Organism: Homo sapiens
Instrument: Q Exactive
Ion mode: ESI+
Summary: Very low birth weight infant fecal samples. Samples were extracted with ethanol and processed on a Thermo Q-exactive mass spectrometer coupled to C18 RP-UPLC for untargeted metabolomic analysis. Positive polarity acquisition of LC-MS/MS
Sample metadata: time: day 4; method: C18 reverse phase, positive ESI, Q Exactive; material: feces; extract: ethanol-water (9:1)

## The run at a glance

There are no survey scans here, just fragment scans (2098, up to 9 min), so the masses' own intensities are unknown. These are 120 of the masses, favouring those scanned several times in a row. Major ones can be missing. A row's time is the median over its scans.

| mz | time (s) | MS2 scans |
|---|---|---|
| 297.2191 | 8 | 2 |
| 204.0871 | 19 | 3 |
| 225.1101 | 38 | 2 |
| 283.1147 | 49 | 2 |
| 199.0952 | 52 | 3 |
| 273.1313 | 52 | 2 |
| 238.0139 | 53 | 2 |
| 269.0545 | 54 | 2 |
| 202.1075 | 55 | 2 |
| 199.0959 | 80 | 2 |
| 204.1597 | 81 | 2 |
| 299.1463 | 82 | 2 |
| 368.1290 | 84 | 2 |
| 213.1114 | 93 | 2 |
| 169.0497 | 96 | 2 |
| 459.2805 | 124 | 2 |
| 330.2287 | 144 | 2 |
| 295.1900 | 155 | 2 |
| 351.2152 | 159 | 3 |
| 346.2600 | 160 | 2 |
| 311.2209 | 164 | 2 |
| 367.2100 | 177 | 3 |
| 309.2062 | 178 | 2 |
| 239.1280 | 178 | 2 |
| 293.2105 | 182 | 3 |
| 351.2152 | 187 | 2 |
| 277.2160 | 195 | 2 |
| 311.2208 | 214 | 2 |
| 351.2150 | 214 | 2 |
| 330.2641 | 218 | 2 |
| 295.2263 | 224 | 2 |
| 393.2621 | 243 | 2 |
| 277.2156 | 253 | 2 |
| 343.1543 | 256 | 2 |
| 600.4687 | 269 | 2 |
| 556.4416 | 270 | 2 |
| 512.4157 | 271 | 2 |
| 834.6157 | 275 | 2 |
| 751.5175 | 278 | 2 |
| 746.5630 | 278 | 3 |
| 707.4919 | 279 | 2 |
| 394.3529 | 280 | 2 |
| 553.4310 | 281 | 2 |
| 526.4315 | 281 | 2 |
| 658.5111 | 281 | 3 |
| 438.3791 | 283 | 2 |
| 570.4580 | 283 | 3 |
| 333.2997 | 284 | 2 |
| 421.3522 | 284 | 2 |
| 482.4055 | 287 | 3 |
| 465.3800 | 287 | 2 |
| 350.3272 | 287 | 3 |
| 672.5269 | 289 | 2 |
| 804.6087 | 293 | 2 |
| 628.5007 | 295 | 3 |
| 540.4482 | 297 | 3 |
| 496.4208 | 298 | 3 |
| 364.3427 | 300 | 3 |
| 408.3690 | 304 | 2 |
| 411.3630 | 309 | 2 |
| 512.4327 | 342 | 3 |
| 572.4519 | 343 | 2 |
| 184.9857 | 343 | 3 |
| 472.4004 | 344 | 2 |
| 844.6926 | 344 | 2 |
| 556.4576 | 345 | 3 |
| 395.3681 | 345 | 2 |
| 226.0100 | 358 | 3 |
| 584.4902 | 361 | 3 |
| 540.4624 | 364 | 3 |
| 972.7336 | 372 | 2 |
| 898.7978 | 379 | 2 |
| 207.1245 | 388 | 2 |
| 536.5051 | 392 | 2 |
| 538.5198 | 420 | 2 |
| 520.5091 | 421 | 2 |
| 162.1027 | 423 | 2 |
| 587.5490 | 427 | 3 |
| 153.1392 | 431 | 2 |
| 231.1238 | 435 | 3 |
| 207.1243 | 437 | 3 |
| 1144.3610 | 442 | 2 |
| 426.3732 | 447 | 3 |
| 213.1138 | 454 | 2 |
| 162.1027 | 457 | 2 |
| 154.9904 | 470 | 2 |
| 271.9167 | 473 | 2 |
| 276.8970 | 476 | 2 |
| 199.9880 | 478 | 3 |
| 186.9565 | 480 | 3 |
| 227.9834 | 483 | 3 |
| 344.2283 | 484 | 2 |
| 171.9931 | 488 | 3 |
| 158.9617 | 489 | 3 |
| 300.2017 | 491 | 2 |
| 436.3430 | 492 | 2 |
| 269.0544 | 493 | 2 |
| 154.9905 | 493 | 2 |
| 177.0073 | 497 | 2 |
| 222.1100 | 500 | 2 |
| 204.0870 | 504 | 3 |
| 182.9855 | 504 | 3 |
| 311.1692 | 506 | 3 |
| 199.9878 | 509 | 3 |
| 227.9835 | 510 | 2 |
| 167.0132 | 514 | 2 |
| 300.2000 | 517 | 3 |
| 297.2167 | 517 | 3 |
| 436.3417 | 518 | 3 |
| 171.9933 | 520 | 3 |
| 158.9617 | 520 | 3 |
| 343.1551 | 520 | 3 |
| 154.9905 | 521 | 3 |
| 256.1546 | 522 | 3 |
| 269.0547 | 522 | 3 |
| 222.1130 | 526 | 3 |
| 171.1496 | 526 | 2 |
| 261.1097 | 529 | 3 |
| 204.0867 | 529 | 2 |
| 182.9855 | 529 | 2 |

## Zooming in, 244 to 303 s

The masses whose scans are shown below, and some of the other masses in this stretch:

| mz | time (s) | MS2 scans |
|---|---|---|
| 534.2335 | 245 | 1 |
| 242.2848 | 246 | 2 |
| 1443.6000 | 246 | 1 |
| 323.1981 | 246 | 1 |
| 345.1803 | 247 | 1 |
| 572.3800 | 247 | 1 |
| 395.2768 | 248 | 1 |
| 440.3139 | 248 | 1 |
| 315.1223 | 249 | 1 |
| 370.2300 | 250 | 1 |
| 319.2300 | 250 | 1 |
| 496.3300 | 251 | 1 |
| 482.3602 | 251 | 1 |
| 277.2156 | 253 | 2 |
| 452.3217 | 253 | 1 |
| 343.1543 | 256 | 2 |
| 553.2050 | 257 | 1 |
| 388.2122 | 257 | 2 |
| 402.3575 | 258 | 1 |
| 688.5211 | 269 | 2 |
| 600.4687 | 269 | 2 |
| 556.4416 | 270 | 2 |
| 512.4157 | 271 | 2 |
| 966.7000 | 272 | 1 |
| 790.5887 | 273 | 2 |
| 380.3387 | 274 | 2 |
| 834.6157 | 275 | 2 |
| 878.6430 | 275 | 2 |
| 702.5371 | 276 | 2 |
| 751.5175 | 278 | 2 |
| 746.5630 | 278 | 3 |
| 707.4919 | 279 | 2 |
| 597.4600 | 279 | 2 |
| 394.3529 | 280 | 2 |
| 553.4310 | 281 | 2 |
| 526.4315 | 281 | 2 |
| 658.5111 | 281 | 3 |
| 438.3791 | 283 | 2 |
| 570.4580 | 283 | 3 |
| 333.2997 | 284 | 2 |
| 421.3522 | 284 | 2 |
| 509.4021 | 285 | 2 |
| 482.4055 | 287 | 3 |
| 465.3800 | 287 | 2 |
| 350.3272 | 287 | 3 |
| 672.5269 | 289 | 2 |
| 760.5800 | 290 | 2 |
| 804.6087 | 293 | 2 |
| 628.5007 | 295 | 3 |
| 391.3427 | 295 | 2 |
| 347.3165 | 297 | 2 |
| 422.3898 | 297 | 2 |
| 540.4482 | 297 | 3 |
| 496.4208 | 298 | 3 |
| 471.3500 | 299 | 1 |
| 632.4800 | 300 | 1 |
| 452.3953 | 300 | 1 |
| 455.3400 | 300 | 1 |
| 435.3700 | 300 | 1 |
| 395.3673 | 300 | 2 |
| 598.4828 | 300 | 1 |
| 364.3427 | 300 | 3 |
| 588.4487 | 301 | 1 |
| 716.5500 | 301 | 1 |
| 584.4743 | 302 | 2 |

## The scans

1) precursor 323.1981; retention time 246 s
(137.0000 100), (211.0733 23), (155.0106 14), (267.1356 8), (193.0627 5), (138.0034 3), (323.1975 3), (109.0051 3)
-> [M+H]+ of C15H31O5P, probably butyl 3-dibutoxyphosphorylpropanoate, CCCCOC(=O)CCP(=O)(OCCCC)OCCCC. Likely class: Organic phosphonic acids and derivatives.
Structure candidates for C15H31O5P [M+H]+, most likely first: butyl 3-dibutoxyphosphorylpropanoate, CCCCOC(=O)CCP(=O)(OCCCC)OCCCC: 73% | not listed: 27%
Peaks: 323.1975: C15H32O5P+ (precursor) | 267.1356: C11H24O5P+ loss of C4H8 | 211.0733: C7H16O5P+ loss of C8H16 | 193.0627: C7H14O4P+ loss of C8H18O | 155.0106: C3H8O5P+ loss of C12H24 | 137.0000: C3H6O4P+ loss of C12H26O

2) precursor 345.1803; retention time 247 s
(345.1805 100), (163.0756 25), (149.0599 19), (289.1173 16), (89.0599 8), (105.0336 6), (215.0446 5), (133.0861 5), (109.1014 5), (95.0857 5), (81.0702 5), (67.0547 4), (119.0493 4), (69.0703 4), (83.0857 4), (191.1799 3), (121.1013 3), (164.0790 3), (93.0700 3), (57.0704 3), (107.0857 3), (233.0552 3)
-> Elutes with scan 1, and together they fit one molecule, C15H31O5P, as [M+H]+ there and [M+Na]+ here. From this scan alone: Precursor loses C4H8 to 289.1173. Low-mass fragments fit 121.1013 C9H13+, 109.1014 C8H13+, 107.0857 C8H11+, 95.0857 C7H11+, 93.0700 C7H9+, 89.0599 C4H9O2+, 83.0857 C6H11+, 81.0702 C6H9+, 69.0703 C5H9+, 67.0547 C5H7+, 57.0704 C4H9+. Commonly read as 89.0599 (polyethylene glycol unit), though other structures fit. Ranked ion formulas (unconfirmed): C19H25N2O4+ 0.47.

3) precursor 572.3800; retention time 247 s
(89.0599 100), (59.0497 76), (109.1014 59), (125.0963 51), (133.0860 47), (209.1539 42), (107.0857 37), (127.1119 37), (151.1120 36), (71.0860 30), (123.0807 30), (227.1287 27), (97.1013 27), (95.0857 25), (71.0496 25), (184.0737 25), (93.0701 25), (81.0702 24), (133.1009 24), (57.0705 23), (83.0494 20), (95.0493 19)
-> Tentative composition C30H54NO9+. The call may need more than this one scan.
Peaks: 227.1287: C12H19O4+ | 209.1539: C13H21O2+ | 151.1120: C10H15O+ | 133.1009: C10H13+ | 133.0860: C6H13O3+ | 127.1119: C8H15O+ | 125.0963: C8H13O+ | 123.0807: C8H11O+ | 109.1014: C8H13+ | 107.0857: C8H11+ | 97.1013: C7H13+ | 95.0857: C7H11+ | 95.0493: C6H7O+ | 93.0701: C7H9+ | 89.0599: C4H9O2+ | 83.0494: C5H7O+ | 81.0702: C6H9+ | 71.0860: C5H11+ | 71.0496: C4H7O+ | 59.0497: C3H7O+ | 57.0705: C4H9+

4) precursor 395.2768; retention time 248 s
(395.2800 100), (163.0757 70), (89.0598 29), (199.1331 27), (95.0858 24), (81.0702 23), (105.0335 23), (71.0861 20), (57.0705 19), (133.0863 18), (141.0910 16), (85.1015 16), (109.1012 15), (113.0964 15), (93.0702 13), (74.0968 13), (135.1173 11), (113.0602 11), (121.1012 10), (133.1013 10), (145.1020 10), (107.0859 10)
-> Tentative composition C23H39O5+. A better scan would help confirm this.
Peaks: 395.2800: C23H39O5+ (precursor) | 199.1331: C11H19O3+ loss of C12H20O2 | 163.0757: C10H11O2+ | 145.1020: C11H13+ | 141.0910: C8H13O2+ | 135.1173: C10H15+ | 133.1013: C10H13+ | 121.1012: C9H13+ | 113.0964: C7H13O+ | 113.0602: C6H9O2+ | 109.1012: C8H13+ | 107.0859: C8H11+ | 105.0335: C7H5O+ | 95.0858: C7H11+ | 93.0702: C7H9+ | 85.1015: C6H13+ | 81.0702: C6H9+ | 71.0861: C5H11+ | 57.0705: C4H9+

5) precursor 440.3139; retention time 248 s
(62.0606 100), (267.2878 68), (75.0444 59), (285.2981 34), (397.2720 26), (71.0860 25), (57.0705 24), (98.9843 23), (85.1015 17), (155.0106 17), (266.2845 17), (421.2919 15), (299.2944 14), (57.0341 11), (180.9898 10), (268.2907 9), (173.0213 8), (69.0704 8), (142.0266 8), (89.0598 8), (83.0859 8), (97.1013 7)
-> Precursor loses C2H8NO4P to 299.2944. Low-mass fragments fit 97.1013 C7H13+, 89.0598 C4H9O2+, 85.1015 C6H13+, 83.0859 C6H11+, 75.0444 C3H7O2+, 71.0860 C5H11+, 69.0704 C5H9+, 62.0606 C2H8NO+, 57.0705 C4H9+, 57.0341 C3H5O+.

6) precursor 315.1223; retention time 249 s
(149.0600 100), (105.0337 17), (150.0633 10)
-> [M+H]+ of C18H18O5, probably Diethylene glycol dibenzoate, O=C(OCCOCCOC(=O)c1ccccc1)c1ccccc1.
Structure candidates for C18H18O5 [M+H]+, most likely first: Diethylene glycol dibenzoate, O=C(OCCOCCOC(=O)c1ccccc1)c1ccccc1: 84% | not listed: 16%
Peaks: 149.0600: C9H9O2+ loss of C9H10O3 | 105.0337: C7H5O+ benzoyl

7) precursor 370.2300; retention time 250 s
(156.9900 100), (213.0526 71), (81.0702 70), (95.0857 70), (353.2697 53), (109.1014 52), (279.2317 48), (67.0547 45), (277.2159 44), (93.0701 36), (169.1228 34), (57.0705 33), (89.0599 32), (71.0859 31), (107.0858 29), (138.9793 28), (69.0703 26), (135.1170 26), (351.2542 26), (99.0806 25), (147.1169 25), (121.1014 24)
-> Low-mass fragments fit 147.1169 C11H15+, 135.1170 C10H15+, 121.1014 C9H13+, 109.1014 C8H13+, 107.0858 C8H11+, 95.0857 C7H11+, 93.0701 C7H9+, 89.0599 C4H9O2+, 81.0702 C6H9+, 71.0859 C5H11+, 69.0703 C5H9+, 67.0547 C5H7+, 57.0705 C4H9+. Commonly read as 89.0599 (polyethylene glycol unit), though other structures fit.

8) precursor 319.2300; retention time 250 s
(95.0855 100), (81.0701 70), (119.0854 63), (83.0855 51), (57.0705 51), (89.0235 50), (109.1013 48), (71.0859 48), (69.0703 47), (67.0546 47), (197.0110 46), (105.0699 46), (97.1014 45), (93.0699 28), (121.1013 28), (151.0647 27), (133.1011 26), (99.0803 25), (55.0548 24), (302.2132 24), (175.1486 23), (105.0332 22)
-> Low-mass fragments fit 119.0854 C9H11+, 109.1013 C8H13+, 105.0699 C8H9+, 97.1014 C7H13+, 95.0855 C7H11+, 93.0699 C7H9+, 89.0235 C3H5O3+, 83.0855 C6H11+, 81.0701 C6H9+, 71.0859 C5H11+, 69.0703 C5H9+, 67.0546 C5H7+, 57.0705 C4H9+, 55.0548 C4H7+.

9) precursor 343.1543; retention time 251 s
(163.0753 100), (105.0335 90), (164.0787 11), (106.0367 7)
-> [M+H]+ of C20H22O5; best candidate, uncertain: Di(propylene glycol) dibenzoate, CC(COCC(C)OC(=O)c1ccccc1)OC(=O)c1ccccc1. Likely class: Benzene and substituted derivatives.
Structure candidates for C20H22O5 [M+H]+, most likely first: Di(propylene glycol) dibenzoate, CC(COCC(C)OC(=O)c1ccccc1)OC(=O)c1ccccc1: 61% | 2-(2-benzoyloxypropoxy)propyl benzoate, CC(COC(=O)c1ccccc1)OCC(C)OC(=O)c1ccccc1: 11% | 3-(3-benzoyloxypropoxy)propyl benzoate, O=C(OCCCOCCCOC(=O)c1ccccc1)c1ccccc1: 10% | 2-(1-benzoyloxypropan-2-yloxy)propyl benzoate, CC(COC(=O)c1ccccc1)OC(C)COC(=O)c1ccccc1: 9% | not listed: 9%
Peaks: 163.0753: C10H11O2+ loss of C10H12O3 | 105.0335: C7H5O+

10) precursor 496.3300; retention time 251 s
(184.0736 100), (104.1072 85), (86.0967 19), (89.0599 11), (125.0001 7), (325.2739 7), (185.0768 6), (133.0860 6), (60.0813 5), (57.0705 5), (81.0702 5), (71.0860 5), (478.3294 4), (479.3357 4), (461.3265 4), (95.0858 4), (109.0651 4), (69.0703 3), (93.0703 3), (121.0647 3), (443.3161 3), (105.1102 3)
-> Low-mass fragments fit 104.1072 C5H14NO+, 89.0599 C4H9O2+, 86.0967 C5H12N+, 81.0702 C6H9+, 71.0860 C5H11+, 60.0813 C3H10N+, 57.0705 C4H9+. Commonly read as 104.1072 (choline), though other structures fit.

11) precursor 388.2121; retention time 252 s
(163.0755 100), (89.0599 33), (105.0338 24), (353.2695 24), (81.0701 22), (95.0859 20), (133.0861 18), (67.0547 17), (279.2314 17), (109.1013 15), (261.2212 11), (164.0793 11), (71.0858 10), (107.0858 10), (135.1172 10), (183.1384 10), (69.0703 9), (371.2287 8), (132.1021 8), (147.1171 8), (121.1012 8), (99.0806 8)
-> Tentative composition C22H30NO5+.
Peaks: 183.1384: C11H19O2+ | 163.0755: C10H11O2+ | 147.1171: C11H15+ | 135.1172: C10H15+ | 132.1021: C6H14NO2+ | 121.1012: C9H13+ | 109.1013: C8H13+ | 107.0858: C8H11+ | 105.0338: C7H5O+ | 99.0806: C6H11O+ | 95.0859: C7H11+ | 81.0701: C6H9+ | 71.0858: C5H11+ | 69.0703: C5H9+ | 67.0547: C5H7+

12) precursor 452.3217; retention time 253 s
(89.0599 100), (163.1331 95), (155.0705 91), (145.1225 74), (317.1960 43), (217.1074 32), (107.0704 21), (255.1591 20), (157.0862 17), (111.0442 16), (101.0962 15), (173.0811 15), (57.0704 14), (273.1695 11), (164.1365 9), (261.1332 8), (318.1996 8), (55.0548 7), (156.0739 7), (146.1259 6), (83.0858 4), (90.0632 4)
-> [M+NH4]+ of C22H42O8, probably Bis[2-(2-butoxyethoxy)ethyl] hexandioate, CCCCOCCOCCOC(=O)CCCCC(=O)OCCOCCOCCCC.
Structure candidates for C22H42O8 [M+NH4]+, most likely first: Bis[2-(2-butoxyethoxy)ethyl] hexandioate, CCCCOCCOCCOC(=O)CCCCC(=O)OCCOCCOCCCC: 71% | bis[2-(2-butoxyethoxy)ethyl] 2-propylpropanedioate, CCCCOCCOCCOC(=O)C(CCC)C(=O)OCCOCCOCCCC: 3% | not listed: 26%
Peaks: 217.1074: C10H17O5+ | 173.0811: C8H13O4+ | 163.1331: C8H19O3+ | 157.0862: C8H13O3+ | 155.0705: C8H11O3+ | 145.1225: C8H17O2+ | 111.0442: C6H7O2+ | 107.0704: C4H11O3+ | 101.0962: C6H13O+ | 89.0599: C4H9O2+ | 83.0858: C6H11+ | 57.0704: C4H9+ | 55.0548: C4H7+

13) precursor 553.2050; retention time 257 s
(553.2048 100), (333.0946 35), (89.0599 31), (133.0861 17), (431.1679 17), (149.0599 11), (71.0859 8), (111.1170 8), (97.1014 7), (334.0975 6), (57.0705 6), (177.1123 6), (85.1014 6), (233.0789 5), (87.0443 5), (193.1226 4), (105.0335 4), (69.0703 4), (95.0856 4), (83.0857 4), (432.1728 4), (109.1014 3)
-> Tentative composition C28H34NaO10+. A better scan would help confirm this.
Peaks: 553.2048: C28H34NaO10+ (precursor) | 333.0946: C15H18NaO7+ | 233.0789: C11H14NaO4+ | 193.1226: C12H17O2+ | 177.1123: C8H17O4+ | 149.0599: C9H9O2+ | 133.0861: C6H13O3+ | 111.1170: C8H15+ | 109.1014: C8H13+ | 105.0335: C7H5O+ | 97.1014: C7H13+ | 95.0856: C7H11+ | 89.0599: C4H9O2+ | 87.0443: C4H7O2+ | 85.1014: C6H13+ | 83.0857: C6H11+ | 71.0859: C5H11+ | 69.0703: C5H9+ | 57.0705: C4H9+

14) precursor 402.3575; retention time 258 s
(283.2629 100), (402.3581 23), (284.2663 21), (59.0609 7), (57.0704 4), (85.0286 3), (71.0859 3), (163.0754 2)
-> Tentatively 2-hexadecanoyloxyethyl-bis(2-hydroxyethyl)-methylazanium, CCCCCCCCCCCCCCCC(=O)OCC[N+](C)(CCO)CCO or a related isomer (C23H48NO4, [M]+).
Peaks: 402.3581: C23H48NO4+ (precursor) | 283.2629: C18H35O2+ loss of C5H13NO2

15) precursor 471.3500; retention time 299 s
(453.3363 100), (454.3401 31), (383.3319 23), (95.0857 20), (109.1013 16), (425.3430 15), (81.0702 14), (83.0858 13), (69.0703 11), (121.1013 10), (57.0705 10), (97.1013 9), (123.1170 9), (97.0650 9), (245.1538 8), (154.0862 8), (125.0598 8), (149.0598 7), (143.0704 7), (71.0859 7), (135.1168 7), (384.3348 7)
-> Ion C30H47O4+, likely [M+H]+ of C30H46O4; structure open. Likely class: Prenol lipids. A better scan would help confirm this.
Peaks: 453.3363: C30H45O3+ loss of H2O | 425.3430: C29H45O2+ loss of CH2O2 | 383.3319: C27H43O+ loss of C3H4O3 | 245.1538: C16H21O2+ | 149.0598: C9H9O2+ | 143.0704: C7H11O3+ | 135.1168: C10H15+ | 125.0598: C7H9O2+ | 123.1170: C9H15+ | 121.1013: C9H13+ | 109.1013: C8H13+ | 97.1013: C7H13+ | 97.0650: C6H9O+ | 95.0857: C7H11+ | 83.0858: C6H11+ | 81.0702: C6H9+ | 71.0859: C5H11+ | 69.0703: C5H9+ | 57.0705: C4H9+

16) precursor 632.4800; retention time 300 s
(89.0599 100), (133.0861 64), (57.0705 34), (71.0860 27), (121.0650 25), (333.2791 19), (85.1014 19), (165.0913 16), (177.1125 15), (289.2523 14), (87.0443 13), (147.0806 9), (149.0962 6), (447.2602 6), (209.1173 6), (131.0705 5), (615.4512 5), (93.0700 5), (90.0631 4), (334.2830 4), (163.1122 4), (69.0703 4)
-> Low-mass fragments fit 89.0599 C4H9O2+, 87.0443 C4H7O2+, 85.1014 C6H13+, 71.0860 C5H11+, 57.0705 C4H9+. Commonly read as 89.0599 (polyethylene glycol unit), though other structures fit.

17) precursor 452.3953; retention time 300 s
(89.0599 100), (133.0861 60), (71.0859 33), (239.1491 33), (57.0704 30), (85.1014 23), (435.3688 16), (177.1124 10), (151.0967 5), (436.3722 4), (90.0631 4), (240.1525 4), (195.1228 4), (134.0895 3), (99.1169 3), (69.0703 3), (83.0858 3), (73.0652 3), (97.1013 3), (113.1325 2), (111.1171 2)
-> Tentatively CCCCCCCCCCCCCCOCCOCCOCCOCCOCCO or a related isomer (C24H50O6, [M+NH4]+). Likely class: Organooxygen compounds.
Peaks: 435.3688: C24H51O6+ loss of NH3 | 239.1491: C10H23O6+ | 151.0967: C6H15O4+ | 85.1014: C6H13+ | 71.0859: C5H11+ | 57.0704: C4H9+

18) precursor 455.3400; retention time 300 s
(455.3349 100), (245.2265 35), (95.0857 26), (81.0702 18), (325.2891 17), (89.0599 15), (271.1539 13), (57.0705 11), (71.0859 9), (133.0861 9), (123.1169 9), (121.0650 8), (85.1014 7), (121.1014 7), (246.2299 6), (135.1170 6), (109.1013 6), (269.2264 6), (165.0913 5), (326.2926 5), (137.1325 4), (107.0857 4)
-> Low-mass fragments fit 137.1325 C10H17+, 135.1170 C10H15+, 123.1169 C9H15+, 121.1014 C9H13+, 109.1013 C8H13+, 107.0857 C8H11+, 95.0857 C7H11+, 89.0599 C4H9O2+, 85.1014 C6H13+, 81.0702 C6H9+, 71.0859 C5H11+, 57.0705 C4H9+. Commonly read as 89.0599 (polyethylene glycol unit), though other structures fit. Ranked ion formulas (unconfirmed): C26H47O6+ 0.10.

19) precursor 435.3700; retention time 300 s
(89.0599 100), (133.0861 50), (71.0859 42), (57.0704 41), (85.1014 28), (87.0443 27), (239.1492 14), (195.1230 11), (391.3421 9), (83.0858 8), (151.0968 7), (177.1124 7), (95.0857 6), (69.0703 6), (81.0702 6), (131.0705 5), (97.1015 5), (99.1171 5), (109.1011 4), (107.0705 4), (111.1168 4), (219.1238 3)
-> Appears at about the same time as scan 17, and together they fit one molecule, C24H50O6, as [M+NH4]+ there and [M+H]+ here. The ion is then C24H51O6+.
Structure candidates for C24H50O6 [M+H]+, most likely first: CCCCCCCCCCCCCCOCCOCCOCCOCCOCCO: 43% | not listed: 57%
Peaks: 391.3421: C22H47O5+ loss of C2H4O | 239.1492: C10H23O6+ loss of C14H28 | 195.1230: C8H19O5+ | 151.0968: C6H15O4+ | 131.0705: C6H11O3+ | 99.1171: C7H15+ | 97.1015: C7H13+ | 95.0857: C7H11+ | 87.0443: C4H7O2+ | 85.1014: C6H13+ | 83.0858: C6H11+ | 81.0702: C6H9+ | 71.0859: C5H11+ | 69.0703: C5H9+ | 57.0704: C4H9+

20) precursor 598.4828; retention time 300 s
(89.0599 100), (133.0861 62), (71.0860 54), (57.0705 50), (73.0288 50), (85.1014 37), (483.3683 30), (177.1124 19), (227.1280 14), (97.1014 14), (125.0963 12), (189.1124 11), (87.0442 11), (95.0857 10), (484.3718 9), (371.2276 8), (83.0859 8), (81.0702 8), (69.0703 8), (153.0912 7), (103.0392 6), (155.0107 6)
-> Low-mass fragments fit 103.0392 C4H7O3+, 97.1014 C7H13+, 95.0857 C7H11+, 89.0599 C4H9O2+, 87.0442 C4H7O2+, 85.1014 C6H13+, 83.0859 C6H11+, 81.0702 C6H9+, 73.0288 C3H5O2+, 71.0860 C5H11+, 69.0703 C5H9+, 57.0705 C4H9+. Commonly read as 89.0599 (polyethylene glycol unit), though other structures fit.

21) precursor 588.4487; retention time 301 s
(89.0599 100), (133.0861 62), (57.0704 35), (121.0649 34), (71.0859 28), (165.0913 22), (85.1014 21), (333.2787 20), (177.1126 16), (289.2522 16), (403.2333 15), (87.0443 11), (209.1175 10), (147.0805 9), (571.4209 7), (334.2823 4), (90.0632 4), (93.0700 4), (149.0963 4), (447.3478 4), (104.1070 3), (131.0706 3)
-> Tentatively CCCCCCCCCCCCc1ccc(OCCOCCOCCOCCOCCOCCOCCO)cc1 or a related isomer (C32H58O8, [M+NH4]+).
Structure candidates for C32H58O8 [M+NH4]+, most likely first: CCCCCCCCCCCCc1ccc(OCCOCCOCCOCCOCCOCCOCCO)cc1: 9% | CCCCCCCCCCC(C)c1ccc(OCCOCCOCCOCCOCCOCCOCCO)cc1 (in silico): 3% | not listed: 88%
Peaks: 571.4209: C32H59O8+ loss of NH3 | 403.2333: C20H35O8+ loss of C12H27N | 289.2522: C20H33O+ | 209.1175: C12H17O3+ | 165.0913: C10H13O2+ | 147.0805: C10H11O+ | 121.0649: C8H9O+ | 87.0443: C4H7O2+ | 85.1014: C6H13+ | 71.0859: C5H11+ | 57.0704: C4H9+

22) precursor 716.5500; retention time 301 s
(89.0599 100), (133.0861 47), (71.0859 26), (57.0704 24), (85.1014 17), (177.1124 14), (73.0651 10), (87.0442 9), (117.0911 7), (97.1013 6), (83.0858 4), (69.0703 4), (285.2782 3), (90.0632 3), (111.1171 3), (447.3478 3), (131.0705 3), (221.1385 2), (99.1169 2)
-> Tentatively CCCCCCCCCCCCCCOCCOCCOCCOCCOCCOCCOCCOCCOCCOCCOCCO or a related isomer (C36H74O12, [M+NH4]+). Likely class: Organooxygen compounds.
Peaks: 177.1124: C8H17O4+ | 133.0861: C6H13O3+ | 117.0911: C6H13O2+ | 97.1013: C7H13+ | 89.0599: C4H9O2+ | 87.0442: C4H7O2+ | 85.1014: C6H13+ | 83.0858: C6H11+ | 73.0651: C4H9O+ | 71.0859: C5H11+ | 57.0704: C4H9+

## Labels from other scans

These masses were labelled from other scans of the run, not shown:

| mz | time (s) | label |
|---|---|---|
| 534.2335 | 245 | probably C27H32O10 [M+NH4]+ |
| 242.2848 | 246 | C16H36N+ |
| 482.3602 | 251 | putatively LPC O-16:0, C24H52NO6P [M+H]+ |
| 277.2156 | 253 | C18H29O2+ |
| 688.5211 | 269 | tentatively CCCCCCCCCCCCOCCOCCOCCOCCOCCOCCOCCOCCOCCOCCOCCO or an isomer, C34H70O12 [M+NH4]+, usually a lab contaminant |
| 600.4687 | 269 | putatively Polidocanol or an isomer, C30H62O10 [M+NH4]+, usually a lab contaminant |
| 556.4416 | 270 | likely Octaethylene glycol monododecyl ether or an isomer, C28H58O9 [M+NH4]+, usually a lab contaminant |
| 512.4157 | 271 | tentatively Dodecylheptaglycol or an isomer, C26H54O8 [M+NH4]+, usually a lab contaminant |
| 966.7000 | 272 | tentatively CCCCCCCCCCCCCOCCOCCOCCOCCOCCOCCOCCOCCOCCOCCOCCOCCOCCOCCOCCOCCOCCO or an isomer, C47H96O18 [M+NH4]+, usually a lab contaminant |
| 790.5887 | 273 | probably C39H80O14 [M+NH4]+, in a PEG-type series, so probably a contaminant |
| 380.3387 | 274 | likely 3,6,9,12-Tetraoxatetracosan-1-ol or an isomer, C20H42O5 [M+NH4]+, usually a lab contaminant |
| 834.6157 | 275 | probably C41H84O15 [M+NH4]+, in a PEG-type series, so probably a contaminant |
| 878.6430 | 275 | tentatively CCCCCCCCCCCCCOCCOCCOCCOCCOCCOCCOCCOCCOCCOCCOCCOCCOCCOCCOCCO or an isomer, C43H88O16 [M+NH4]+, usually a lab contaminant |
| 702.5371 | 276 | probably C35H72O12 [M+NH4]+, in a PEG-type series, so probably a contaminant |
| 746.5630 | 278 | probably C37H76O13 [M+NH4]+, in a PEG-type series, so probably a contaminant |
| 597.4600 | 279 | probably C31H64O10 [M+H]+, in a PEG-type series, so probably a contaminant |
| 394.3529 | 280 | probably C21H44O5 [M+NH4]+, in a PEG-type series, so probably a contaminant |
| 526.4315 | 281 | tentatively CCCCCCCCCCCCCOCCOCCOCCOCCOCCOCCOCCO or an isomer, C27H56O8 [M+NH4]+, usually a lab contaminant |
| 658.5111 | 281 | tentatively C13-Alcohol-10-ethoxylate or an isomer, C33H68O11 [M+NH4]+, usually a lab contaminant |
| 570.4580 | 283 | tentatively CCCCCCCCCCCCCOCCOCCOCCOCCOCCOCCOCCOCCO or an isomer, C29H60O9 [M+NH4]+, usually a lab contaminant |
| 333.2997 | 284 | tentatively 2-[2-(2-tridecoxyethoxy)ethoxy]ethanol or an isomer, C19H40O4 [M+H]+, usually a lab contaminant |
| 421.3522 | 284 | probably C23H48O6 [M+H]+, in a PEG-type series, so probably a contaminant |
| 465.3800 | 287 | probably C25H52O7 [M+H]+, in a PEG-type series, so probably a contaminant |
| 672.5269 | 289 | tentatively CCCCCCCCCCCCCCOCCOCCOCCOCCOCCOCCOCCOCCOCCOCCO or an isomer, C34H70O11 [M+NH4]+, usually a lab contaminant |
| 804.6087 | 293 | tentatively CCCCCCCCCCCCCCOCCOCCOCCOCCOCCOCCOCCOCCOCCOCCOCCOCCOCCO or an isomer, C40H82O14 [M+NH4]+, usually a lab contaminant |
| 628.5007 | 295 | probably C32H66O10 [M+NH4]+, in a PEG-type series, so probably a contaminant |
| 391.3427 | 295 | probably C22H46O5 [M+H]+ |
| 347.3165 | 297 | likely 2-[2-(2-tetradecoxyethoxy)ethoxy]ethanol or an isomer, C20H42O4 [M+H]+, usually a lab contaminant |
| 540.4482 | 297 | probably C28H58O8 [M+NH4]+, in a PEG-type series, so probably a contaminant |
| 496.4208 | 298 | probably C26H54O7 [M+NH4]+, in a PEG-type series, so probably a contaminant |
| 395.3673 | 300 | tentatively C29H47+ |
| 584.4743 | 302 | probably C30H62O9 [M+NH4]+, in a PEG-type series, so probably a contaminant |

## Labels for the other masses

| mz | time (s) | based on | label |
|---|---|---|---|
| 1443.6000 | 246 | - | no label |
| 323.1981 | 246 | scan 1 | likely butyl 3-dibutoxyphosphorylpropanoate, C15H31O5P [M+H]+, usually a lab contaminant |
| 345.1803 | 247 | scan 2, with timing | probably [M+Na]+ of the molecule that gives 323.1981 (likely butyl 3-dibutoxyphosphorylpropanoate), usually a lab contaminant |
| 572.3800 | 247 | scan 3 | tentatively C30H54NO9+ |
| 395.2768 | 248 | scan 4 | tentatively C23H39O5+ |
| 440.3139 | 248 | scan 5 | no label |
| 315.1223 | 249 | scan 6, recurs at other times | likely Diethylene glycol dibenzoate, C18H18O5 [M+H]+, usually a lab contaminant (perhaps background, or a peak's tail) |
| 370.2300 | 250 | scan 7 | no label |
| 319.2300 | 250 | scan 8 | no label |
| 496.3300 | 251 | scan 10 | no label |
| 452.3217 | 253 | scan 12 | likely Bis[2-(2-butoxyethoxy)ethyl] hexandioate, C22H42O8 [M+NH4]+, usually a lab contaminant |
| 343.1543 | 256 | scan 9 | tentatively Di(propylene glycol) dibenzoate, C20H22O5 [M+H]+, usually a lab contaminant |
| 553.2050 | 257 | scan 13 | tentatively C28H34NaO10+ |
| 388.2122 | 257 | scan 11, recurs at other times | tentatively C22H30NO5+ (perhaps background, or a peak's tail) |
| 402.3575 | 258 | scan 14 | tentatively 2-hexadecanoyloxyethyl-bis(2-hydroxyethyl)-methylazanium or an isomer, C23H48NO4 [M]+, usually a lab contaminant |
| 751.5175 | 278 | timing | probably [M+Na]+ of the molecule that gives 746.5630 (C37H76O13), in a PEG-type series, so probably a contaminant |
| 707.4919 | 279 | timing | probably [M+Na]+ of the molecule that gives 702.5371 (C35H72O12), in a PEG-type series, so probably a contaminant |
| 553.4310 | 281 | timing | probably [M+H]+ of the molecule that gives 570.4580 (tentatively CCCCCCCCCCCCCOCCOCCOCCOCCOCCOCCOCCOCCO or an isomer), usually a lab contaminant |
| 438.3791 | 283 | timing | probably [M+NH4]+ of the molecule that gives 421.3522 (C23H48O6), in a PEG-type series, so probably a contaminant |
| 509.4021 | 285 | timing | probably [M+H]+ of the molecule that gives 526.4315 (tentatively CCCCCCCCCCCCCOCCOCCOCCOCCOCCOCCOCCO or an isomer), usually a lab contaminant |
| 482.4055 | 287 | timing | probably [M+NH4]+ of the molecule that gives 465.3800 (C25H52O7), in a PEG-type series, so probably a contaminant |
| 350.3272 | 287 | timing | probably [M+NH4]+ of the molecule that gives 333.2997 (tentatively 2-[2-(2-tridecoxyethoxy)ethoxy]ethanol or an isomer), usually a lab contaminant |
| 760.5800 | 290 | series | likely an ethoxylated polymer, in a series with steps of C2H4O |
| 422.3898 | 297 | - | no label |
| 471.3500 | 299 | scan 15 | probably C30H46O4 [M+H]+ |
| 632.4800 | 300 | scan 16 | no label |
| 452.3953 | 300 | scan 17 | tentatively CCCCCCCCCCCCCCOCCOCCOCCOCCOCCO or an isomer, C24H50O6 [M+NH4]+, usually a lab contaminant |
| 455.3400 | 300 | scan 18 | no label |
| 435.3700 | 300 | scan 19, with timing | probably [M+H]+ of the molecule that gives 452.3953 (tentatively CCCCCCCCCCCCCCOCCOCCOCCOCCOCCO or an isomer), usually a lab contaminant |
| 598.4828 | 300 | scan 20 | no label |
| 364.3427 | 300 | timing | probably [M+NH4]+ of the molecule that gives 347.3165 (likely 2-[2-(2-tetradecoxyethoxy)ethoxy]ethanol or an isomer), usually a lab contaminant |
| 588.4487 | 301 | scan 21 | tentatively CCCCCCCCCCCCc1ccc(OCCOCCOCCOCCOCCOCCOCCO)cc1 or an isomer, C32H58O8 [M+NH4]+, usually a lab contaminant |
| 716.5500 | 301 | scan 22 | tentatively CCCCCCCCCCCCCCOCCOCCOCCOCCOCCOCCOCCOCCOCCOCCOCCO or an isomer, C36H74O12 [M+NH4]+, usually a lab contaminant |

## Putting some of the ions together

- At 246 s, 2 masses probably come from one molecule, likely butyl 3-dibutoxyphosphorylpropanoate (C15H31O5P), usually a lab contaminant: 323.1981 [M+H]+ and 345.1803 [M+Na]+.
- At 276 s, 2 masses probably come from one molecule, C35H72O12, in a PEG-type series, so probably a contaminant: 702.5371 [M+NH4]+ and 707.4919 [M+Na]+.
- At 278 s, 2 masses probably come from one molecule, C37H76O13, in a PEG-type series, so probably a contaminant: 746.5630 [M+NH4]+ and 751.5175 [M+Na]+.
- At 281 s, 2 masses probably come from one molecule, tentatively CCCCCCCCCCCCCOCCOCCOCCOCCOCCOCCOCCO or an isomer (C27H56O8), usually a lab contaminant: 526.4315 [M+NH4]+ and 509.4021 [M+H]+.
- At 283 s, 2 masses probably come from one molecule, tentatively CCCCCCCCCCCCCOCCOCCOCCOCCOCCOCCOCCOCCO or an isomer (C29H60O9), usually a lab contaminant: 570.4580 [M+NH4]+ and 553.4310 [M+H]+.
- At 284 s, 2 masses probably come from one molecule, tentatively 2-[2-(2-tridecoxyethoxy)ethoxy]ethanol or an isomer (C19H40O4), usually a lab contaminant: 333.2997 [M+H]+ and 350.3272 [M+NH4]+.
- At 284 s, 2 masses probably come from one molecule, C23H48O6, in a PEG-type series, so probably a contaminant: 421.3522 [M+H]+ and 438.3791 [M+NH4]+.
- At 287 s, 2 masses probably come from one molecule, C25H52O7, in a PEG-type series, so probably a contaminant: 465.3800 [M+H]+ and 482.4055 [M+NH4]+.
- At 297 s, 2 masses probably come from one molecule, likely 2-[2-(2-tetradecoxyethoxy)ethoxy]ethanol or an isomer (C20H42O4), usually a lab contaminant: 347.3165 [M+H]+ and 364.3427 [M+NH4]+.
- At 300 s, 2 masses probably come from one molecule, tentatively CCCCCCCCCCCCCCOCCOCCOCCOCCOCCO or an isomer (C24H50O6), usually a lab contaminant: 452.3953 [M+NH4]+ and 435.3700 [M+H]+.